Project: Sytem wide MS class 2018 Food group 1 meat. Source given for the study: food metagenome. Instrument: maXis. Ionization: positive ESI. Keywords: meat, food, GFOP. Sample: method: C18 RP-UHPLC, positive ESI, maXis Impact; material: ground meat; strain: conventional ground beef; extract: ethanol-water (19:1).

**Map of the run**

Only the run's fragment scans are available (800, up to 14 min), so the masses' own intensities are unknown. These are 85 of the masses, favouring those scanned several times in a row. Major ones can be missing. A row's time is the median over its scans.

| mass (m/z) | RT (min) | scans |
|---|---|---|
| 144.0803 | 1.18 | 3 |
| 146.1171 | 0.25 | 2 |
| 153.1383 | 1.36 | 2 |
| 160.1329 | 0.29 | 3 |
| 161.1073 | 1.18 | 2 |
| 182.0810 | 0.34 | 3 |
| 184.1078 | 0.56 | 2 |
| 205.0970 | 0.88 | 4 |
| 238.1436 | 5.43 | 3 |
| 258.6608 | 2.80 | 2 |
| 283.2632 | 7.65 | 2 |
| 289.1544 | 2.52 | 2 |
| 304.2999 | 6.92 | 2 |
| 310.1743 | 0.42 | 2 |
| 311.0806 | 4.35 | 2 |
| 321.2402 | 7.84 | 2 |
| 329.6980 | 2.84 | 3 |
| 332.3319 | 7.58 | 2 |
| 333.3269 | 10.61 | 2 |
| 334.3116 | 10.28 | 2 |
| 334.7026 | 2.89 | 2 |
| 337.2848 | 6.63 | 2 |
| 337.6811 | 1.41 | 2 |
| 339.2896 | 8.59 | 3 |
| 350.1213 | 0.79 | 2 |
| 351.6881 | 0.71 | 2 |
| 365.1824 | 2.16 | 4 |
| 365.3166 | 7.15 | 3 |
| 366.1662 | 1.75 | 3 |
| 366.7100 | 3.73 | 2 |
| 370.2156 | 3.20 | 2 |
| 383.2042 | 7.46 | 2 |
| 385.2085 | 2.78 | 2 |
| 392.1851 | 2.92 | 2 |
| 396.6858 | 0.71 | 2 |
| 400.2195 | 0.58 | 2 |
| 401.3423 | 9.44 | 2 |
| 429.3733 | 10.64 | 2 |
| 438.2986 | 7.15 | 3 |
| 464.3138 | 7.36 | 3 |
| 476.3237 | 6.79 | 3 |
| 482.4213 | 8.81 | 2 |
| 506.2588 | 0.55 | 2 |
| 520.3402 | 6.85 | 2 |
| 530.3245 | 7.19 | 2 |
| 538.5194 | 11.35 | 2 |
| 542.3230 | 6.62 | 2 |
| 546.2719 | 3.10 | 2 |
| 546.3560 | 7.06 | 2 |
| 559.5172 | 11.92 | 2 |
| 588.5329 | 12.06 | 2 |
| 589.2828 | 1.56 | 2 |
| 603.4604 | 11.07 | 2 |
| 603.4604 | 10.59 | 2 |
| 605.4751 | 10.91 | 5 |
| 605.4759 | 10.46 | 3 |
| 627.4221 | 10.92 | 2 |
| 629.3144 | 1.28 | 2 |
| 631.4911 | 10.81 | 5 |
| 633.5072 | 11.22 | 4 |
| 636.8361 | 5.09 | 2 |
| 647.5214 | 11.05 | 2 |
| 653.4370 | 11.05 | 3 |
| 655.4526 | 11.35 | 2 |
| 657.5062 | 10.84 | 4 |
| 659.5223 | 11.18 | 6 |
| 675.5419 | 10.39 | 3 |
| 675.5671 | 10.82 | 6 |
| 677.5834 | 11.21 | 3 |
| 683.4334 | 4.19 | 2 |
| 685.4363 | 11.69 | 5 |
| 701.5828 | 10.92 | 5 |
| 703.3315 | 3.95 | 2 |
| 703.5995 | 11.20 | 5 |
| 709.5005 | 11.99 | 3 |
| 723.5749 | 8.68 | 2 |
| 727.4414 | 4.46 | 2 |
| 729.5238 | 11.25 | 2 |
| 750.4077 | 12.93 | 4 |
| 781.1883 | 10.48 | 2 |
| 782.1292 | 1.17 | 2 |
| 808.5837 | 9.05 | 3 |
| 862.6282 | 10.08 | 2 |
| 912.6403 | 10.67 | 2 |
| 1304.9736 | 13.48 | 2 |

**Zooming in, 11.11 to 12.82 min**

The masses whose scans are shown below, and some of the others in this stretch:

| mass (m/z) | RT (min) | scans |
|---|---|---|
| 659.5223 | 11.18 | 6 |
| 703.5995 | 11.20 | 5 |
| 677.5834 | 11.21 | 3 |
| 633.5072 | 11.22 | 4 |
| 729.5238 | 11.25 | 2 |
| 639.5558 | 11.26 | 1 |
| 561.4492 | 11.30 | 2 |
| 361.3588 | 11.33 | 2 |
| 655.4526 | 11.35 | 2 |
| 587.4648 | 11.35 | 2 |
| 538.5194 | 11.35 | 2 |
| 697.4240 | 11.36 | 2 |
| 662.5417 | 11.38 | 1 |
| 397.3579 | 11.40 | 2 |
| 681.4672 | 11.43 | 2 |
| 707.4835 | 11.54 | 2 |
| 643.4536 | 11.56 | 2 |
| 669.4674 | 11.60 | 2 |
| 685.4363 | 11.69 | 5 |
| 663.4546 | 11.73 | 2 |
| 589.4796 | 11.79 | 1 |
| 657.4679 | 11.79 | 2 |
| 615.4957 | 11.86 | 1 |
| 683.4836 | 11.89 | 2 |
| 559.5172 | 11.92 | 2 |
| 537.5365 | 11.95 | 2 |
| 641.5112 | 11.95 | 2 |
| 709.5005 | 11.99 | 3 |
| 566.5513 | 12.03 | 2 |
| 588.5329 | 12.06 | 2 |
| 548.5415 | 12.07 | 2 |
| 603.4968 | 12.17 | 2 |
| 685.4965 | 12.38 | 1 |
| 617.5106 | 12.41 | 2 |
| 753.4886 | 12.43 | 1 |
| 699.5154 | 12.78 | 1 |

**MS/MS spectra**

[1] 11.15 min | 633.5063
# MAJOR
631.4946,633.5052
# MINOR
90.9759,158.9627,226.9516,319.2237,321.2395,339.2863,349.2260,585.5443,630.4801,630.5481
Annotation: Likely inorganic or metal-containing ion. This scan alone may not settle the call.

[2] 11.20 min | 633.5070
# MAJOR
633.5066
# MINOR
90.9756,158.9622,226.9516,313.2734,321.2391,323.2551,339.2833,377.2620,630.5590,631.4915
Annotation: Likely inorganic or metal-containing ion. This scan alone may not settle the call.

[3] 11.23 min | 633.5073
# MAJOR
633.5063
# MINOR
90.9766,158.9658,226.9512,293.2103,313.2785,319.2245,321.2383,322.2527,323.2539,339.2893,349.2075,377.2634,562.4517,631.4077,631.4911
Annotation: Likely inorganic or metal-containing ion. This scan alone may not settle the call.

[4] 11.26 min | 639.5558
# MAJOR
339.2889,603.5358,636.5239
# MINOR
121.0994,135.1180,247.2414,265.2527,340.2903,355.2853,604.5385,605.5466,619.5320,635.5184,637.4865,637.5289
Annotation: Ion formula probably C39H75O6+.
Annotated peaks: 247.2414: C18H31+; 265.2527: C18H33O+; 339.2889: C21H39O3+; 355.2853: C21H39O4+; 603.5358: C39H71O4+ (2 H2O lost)

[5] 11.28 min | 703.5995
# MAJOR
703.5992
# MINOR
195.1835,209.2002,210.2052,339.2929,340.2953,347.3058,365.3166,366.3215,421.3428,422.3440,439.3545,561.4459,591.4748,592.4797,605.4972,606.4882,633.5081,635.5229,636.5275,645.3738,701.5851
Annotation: Candidate ion formulas, none certain: C43H79N2O5+ 0.14.

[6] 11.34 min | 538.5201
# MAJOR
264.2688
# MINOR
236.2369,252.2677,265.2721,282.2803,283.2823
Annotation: Fragments are those of a ceramide. Mass fits Cer 18:1;O2/16:0, C34H67NO3, as [M+H]+.
Annotated peaks: 236.2369: C16H30N+; 252.2677: C17H34N+; 264.2688: C18H34N+

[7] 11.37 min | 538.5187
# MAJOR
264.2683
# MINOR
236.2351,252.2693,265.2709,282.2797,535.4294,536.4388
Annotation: Fragments are those of a ceramide. Mass fits Cer 18:1;O2/16:0, C34H67NO3, as [M+H]+.
Annotated peaks: 252.2693: C17H34N+; 264.2683: C18H34N+; 282.2797: C18H36NO+

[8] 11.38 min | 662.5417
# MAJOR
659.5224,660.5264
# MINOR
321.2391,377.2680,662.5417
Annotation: Likely inorganic or metal-containing ion.

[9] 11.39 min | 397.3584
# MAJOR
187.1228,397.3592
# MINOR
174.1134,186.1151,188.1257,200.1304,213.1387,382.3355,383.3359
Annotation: Candidate ion formulas, none certain: C27H45N2+ 0.89. If right, neutral C27H44N2, [M+H]+. Under C27H45N2+: assigned ions: 213.1387 C14H17N2+, 187.1228 C12H15N2+.

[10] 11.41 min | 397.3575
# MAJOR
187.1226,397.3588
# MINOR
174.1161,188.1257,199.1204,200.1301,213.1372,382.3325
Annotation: Candidate ion formulas, none certain: C27H45N2+ 0.63. If right, neutral C27H44N2, [M+H]+. Under C27H45N2+: assigned product ions: 213.1372 C14H17N2+, 187.1226 C12H15N2+.

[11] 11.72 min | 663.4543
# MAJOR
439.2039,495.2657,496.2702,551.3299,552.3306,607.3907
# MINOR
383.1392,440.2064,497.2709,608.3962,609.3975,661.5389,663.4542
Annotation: Tris(2,4-di-tert-butylphenyl)phosphate, C42H63O4P, [M+H]+, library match (level 2). SMILES CC(C)(C)c1ccc(OP(=O)(Oc2ccc(C(C)(C)C)cc2C(C)(C)C)Oc2ccc(C(C)(C)C)cc2C(C)(C)C)c(C(C)(C)C)c1.
Annotated peaks: 383.1392: C22H24O4P+; 439.2039: C26H32O4P+; 495.2657: C30H40O4P+ (C12H24 lost); 551.3299: C34H48O4P+ (C8H16 lost); 607.3907: C38H56O4P+ (C4H8 lost); 663.4542: precursor

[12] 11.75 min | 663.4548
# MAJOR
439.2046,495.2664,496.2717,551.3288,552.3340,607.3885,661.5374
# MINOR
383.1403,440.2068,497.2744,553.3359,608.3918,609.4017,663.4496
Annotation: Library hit: Tris(2,4-di-tert-butylphenyl)phosphate; C42H63O4P; [M+H]+; CC(C)(C)c1ccc(OP(=O)(Oc2ccc(C(C)(C)C)cc2C(C)(C)C)Oc2ccc(C(C)(C)C)cc2C(C)(C)C)c(C(C)(C)C)c1.
Annotated peaks: 383.1403: C22H24O4P+; 439.2046: C26H32O4P+; 495.2664: C30H40O4P+ (C12H24 lost); 551.3288: C34H48O4P+ (C8H16 lost); 607.3885: C38H56O4P+ (C4H8 lost); 663.4496: precursor

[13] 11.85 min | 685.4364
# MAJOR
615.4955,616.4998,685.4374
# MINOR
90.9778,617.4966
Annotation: Elutes with scan 11, and the two masses fit one molecule, C42H63O4P, as [M+H]+ there and [M+Na]+ here. So this ion is probably C42H63NaO4P+.

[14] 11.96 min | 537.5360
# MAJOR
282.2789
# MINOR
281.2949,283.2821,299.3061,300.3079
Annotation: [M+H]+ of C34H68N2O2; a weak lead is N-[2-(hexadecanoylamino)ethyl]hexadecanamide, CCCCCCCCCCCCCCCC(=O)NCCNC(=O)CCCCCCCCCCCCCCC or something close to it.
Annotated peaks: 281.2949: C18H37N2+; 282.2789: C18H36NO+; 299.3061: C18H39N2O+

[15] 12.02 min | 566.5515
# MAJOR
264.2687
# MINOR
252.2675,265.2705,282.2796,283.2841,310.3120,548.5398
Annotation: ceramide; Cer 18:1;O2/18:0; C36H71NO3; [M+H]+. Double-bond positions are not determined.
Annotated peaks: 252.2675: C17H34N+; 264.2687: C18H34N+; 282.2796: C18H36NO+; 548.5398: C36H70NO2+ (H2O lost)

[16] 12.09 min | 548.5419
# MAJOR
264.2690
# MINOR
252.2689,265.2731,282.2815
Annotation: Appears at about the same time as scan 15, and together they fit one molecule, C36H71NO3, as [M+H]+ there and [M+H-H2O]+ here. Probably Cer 36:1;O2, C36H71NO3, as [M+H-H2O]+.
Annotated peaks: 252.2689: C17H34N+; 264.2690: C18H34N+

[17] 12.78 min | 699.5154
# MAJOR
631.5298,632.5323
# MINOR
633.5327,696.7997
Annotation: Likely inorganic or metal-containing ion.

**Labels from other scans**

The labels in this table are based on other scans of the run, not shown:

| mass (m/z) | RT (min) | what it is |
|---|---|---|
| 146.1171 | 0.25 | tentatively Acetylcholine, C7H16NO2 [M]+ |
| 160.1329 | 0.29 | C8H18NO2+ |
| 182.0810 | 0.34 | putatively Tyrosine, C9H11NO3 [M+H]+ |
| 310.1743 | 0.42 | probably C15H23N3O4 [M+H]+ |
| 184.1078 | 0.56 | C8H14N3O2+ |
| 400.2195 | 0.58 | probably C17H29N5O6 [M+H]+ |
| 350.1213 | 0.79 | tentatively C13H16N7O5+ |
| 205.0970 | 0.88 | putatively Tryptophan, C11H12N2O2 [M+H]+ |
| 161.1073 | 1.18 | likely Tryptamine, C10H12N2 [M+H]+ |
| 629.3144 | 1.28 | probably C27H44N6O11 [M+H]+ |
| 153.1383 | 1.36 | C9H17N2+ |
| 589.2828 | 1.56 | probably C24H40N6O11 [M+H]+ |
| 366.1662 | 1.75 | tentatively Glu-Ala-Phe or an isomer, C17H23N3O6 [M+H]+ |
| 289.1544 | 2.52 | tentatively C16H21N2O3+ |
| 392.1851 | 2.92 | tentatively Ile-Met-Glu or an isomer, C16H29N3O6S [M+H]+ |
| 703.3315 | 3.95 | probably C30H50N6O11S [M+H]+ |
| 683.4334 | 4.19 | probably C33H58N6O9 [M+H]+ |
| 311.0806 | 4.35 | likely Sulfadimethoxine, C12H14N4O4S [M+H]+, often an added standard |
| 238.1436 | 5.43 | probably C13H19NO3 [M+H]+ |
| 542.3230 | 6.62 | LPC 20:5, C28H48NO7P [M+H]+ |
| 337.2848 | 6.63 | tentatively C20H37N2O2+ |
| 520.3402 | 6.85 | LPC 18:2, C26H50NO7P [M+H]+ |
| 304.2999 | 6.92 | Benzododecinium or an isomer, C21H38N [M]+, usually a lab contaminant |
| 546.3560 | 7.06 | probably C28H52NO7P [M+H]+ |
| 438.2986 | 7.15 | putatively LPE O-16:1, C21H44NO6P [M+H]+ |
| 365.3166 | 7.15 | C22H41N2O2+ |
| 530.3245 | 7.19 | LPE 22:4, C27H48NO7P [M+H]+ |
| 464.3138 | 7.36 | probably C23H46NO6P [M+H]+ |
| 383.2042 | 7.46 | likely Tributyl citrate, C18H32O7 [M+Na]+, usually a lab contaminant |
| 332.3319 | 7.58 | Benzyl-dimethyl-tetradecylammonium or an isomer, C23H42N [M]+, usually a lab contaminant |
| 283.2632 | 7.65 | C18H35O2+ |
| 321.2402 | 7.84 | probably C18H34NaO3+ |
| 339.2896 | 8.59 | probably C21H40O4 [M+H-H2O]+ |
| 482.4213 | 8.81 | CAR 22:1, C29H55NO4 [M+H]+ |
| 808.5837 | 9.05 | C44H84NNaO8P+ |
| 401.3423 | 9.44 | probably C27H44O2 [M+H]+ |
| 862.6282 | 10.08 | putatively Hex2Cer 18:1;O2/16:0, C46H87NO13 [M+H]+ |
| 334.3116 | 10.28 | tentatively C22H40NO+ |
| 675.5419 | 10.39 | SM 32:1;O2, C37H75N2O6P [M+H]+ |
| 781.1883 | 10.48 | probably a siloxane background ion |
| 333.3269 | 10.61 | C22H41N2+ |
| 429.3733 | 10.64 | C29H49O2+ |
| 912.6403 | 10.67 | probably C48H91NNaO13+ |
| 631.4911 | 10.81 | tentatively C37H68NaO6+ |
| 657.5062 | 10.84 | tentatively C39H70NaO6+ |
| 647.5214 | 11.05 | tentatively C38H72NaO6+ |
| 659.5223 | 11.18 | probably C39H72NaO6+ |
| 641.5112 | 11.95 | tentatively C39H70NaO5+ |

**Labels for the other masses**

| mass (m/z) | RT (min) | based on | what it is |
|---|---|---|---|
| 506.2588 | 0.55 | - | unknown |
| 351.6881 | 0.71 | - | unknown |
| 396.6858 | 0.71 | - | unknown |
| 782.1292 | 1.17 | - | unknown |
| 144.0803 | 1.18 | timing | probably [M+H-NH3]+ of the molecule that gives 161.1073 (likely Tryptamine) |
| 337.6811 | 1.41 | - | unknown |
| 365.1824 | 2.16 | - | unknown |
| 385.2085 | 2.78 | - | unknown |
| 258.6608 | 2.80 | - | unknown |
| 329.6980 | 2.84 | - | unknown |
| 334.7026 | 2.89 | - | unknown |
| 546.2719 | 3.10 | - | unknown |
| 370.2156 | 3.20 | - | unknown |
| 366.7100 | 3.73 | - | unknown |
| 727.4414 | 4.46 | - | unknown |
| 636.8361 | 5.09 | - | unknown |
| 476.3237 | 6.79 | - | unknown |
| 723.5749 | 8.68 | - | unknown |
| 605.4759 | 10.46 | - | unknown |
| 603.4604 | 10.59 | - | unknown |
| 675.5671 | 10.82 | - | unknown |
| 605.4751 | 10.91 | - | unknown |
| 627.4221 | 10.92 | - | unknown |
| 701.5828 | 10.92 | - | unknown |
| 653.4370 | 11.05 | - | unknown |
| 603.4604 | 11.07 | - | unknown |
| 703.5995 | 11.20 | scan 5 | unknown |
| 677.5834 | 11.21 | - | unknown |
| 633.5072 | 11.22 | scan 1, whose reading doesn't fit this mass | unknown |
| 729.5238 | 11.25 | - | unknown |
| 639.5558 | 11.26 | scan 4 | tentatively C39H75O6+ |
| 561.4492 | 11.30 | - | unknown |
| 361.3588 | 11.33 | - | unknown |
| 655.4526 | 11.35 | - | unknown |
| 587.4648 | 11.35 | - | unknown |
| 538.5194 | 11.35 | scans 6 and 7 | Cer 18:1;O2/16:0, C34H67NO3 [M+H]+ |
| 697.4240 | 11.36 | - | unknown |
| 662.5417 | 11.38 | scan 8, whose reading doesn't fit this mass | unknown |
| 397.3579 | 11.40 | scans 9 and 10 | unknown |
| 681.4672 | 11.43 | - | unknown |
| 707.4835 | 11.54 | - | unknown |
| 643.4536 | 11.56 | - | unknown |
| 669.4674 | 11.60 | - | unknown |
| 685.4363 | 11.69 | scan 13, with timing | probably [M+Na]+ of the molecule that gives 663.4546 (putatively Tris(2,4-di-tert-butylphenyl)phosphate), usually a lab contaminant |
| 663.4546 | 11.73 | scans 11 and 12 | putatively Tris(2,4-di-tert-butylphenyl)phosphate, C42H63O4P [M+H]+, usually a lab contaminant |
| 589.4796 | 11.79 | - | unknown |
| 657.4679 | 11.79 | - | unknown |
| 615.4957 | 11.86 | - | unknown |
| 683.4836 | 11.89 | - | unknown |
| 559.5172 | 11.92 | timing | probably [M+Na]+ of the molecule that gives 537.5365 (tentatively N-[2-(hexadecanoylamino)ethyl]hexadecanamide or an isomer), usually a lab contaminant |
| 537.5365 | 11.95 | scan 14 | tentatively N-[2-(hexadecanoylamino)ethyl]hexadecanamide or an isomer, C34H68N2O2 [M+H]+, usually a lab contaminant |
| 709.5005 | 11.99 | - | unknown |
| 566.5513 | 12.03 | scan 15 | Cer 18:1;O2/18:0, C36H71NO3 [M+H]+ |
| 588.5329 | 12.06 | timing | probably [M+Na]+ of the molecule that gives 566.5513 (Cer 18:1;O2/18:0) |
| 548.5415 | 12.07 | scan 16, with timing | probably [M+H-H2O]+ of the molecule that gives 566.5513 (Cer 18:1;O2/18:0) |
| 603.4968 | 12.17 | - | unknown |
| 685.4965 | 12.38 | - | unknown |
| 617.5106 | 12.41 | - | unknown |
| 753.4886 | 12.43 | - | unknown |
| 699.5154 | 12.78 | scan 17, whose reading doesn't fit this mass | unknown |
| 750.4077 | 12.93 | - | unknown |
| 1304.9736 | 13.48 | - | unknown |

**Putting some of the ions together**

- At 1.18 min, 2 masses probably come from one molecule, likely Tryptamine (C10H12N2): 161.1073 [M+H]+ and 144.0803 [M+H-NH3]+.
- At 11.73 min, 2 masses probably come from one molecule, putatively Tris(2,4-di-tert-butylphenyl)phosphate (C42H63O4P), usually a lab contaminant: 663.4546 [M+H]+ and 685.4363 [M+Na]+.
- At 11.95 min, 2 masses probably come from one molecule, tentatively N-[2-(hexadecanoylamino)ethyl]hexadecanamide or an isomer (C34H68N2O2), usually a lab contaminant: 537.5365 [M+H]+ and 559.5172 [M+Na]+.
- At 12.03 min, 3 masses probably come from one molecule, Cer 18:1;O2/18:0 (C36H71NO3): 566.5513 [M+H]+, 588.5329 [M+Na]+ and 548.5415 [M+H-H2O]+.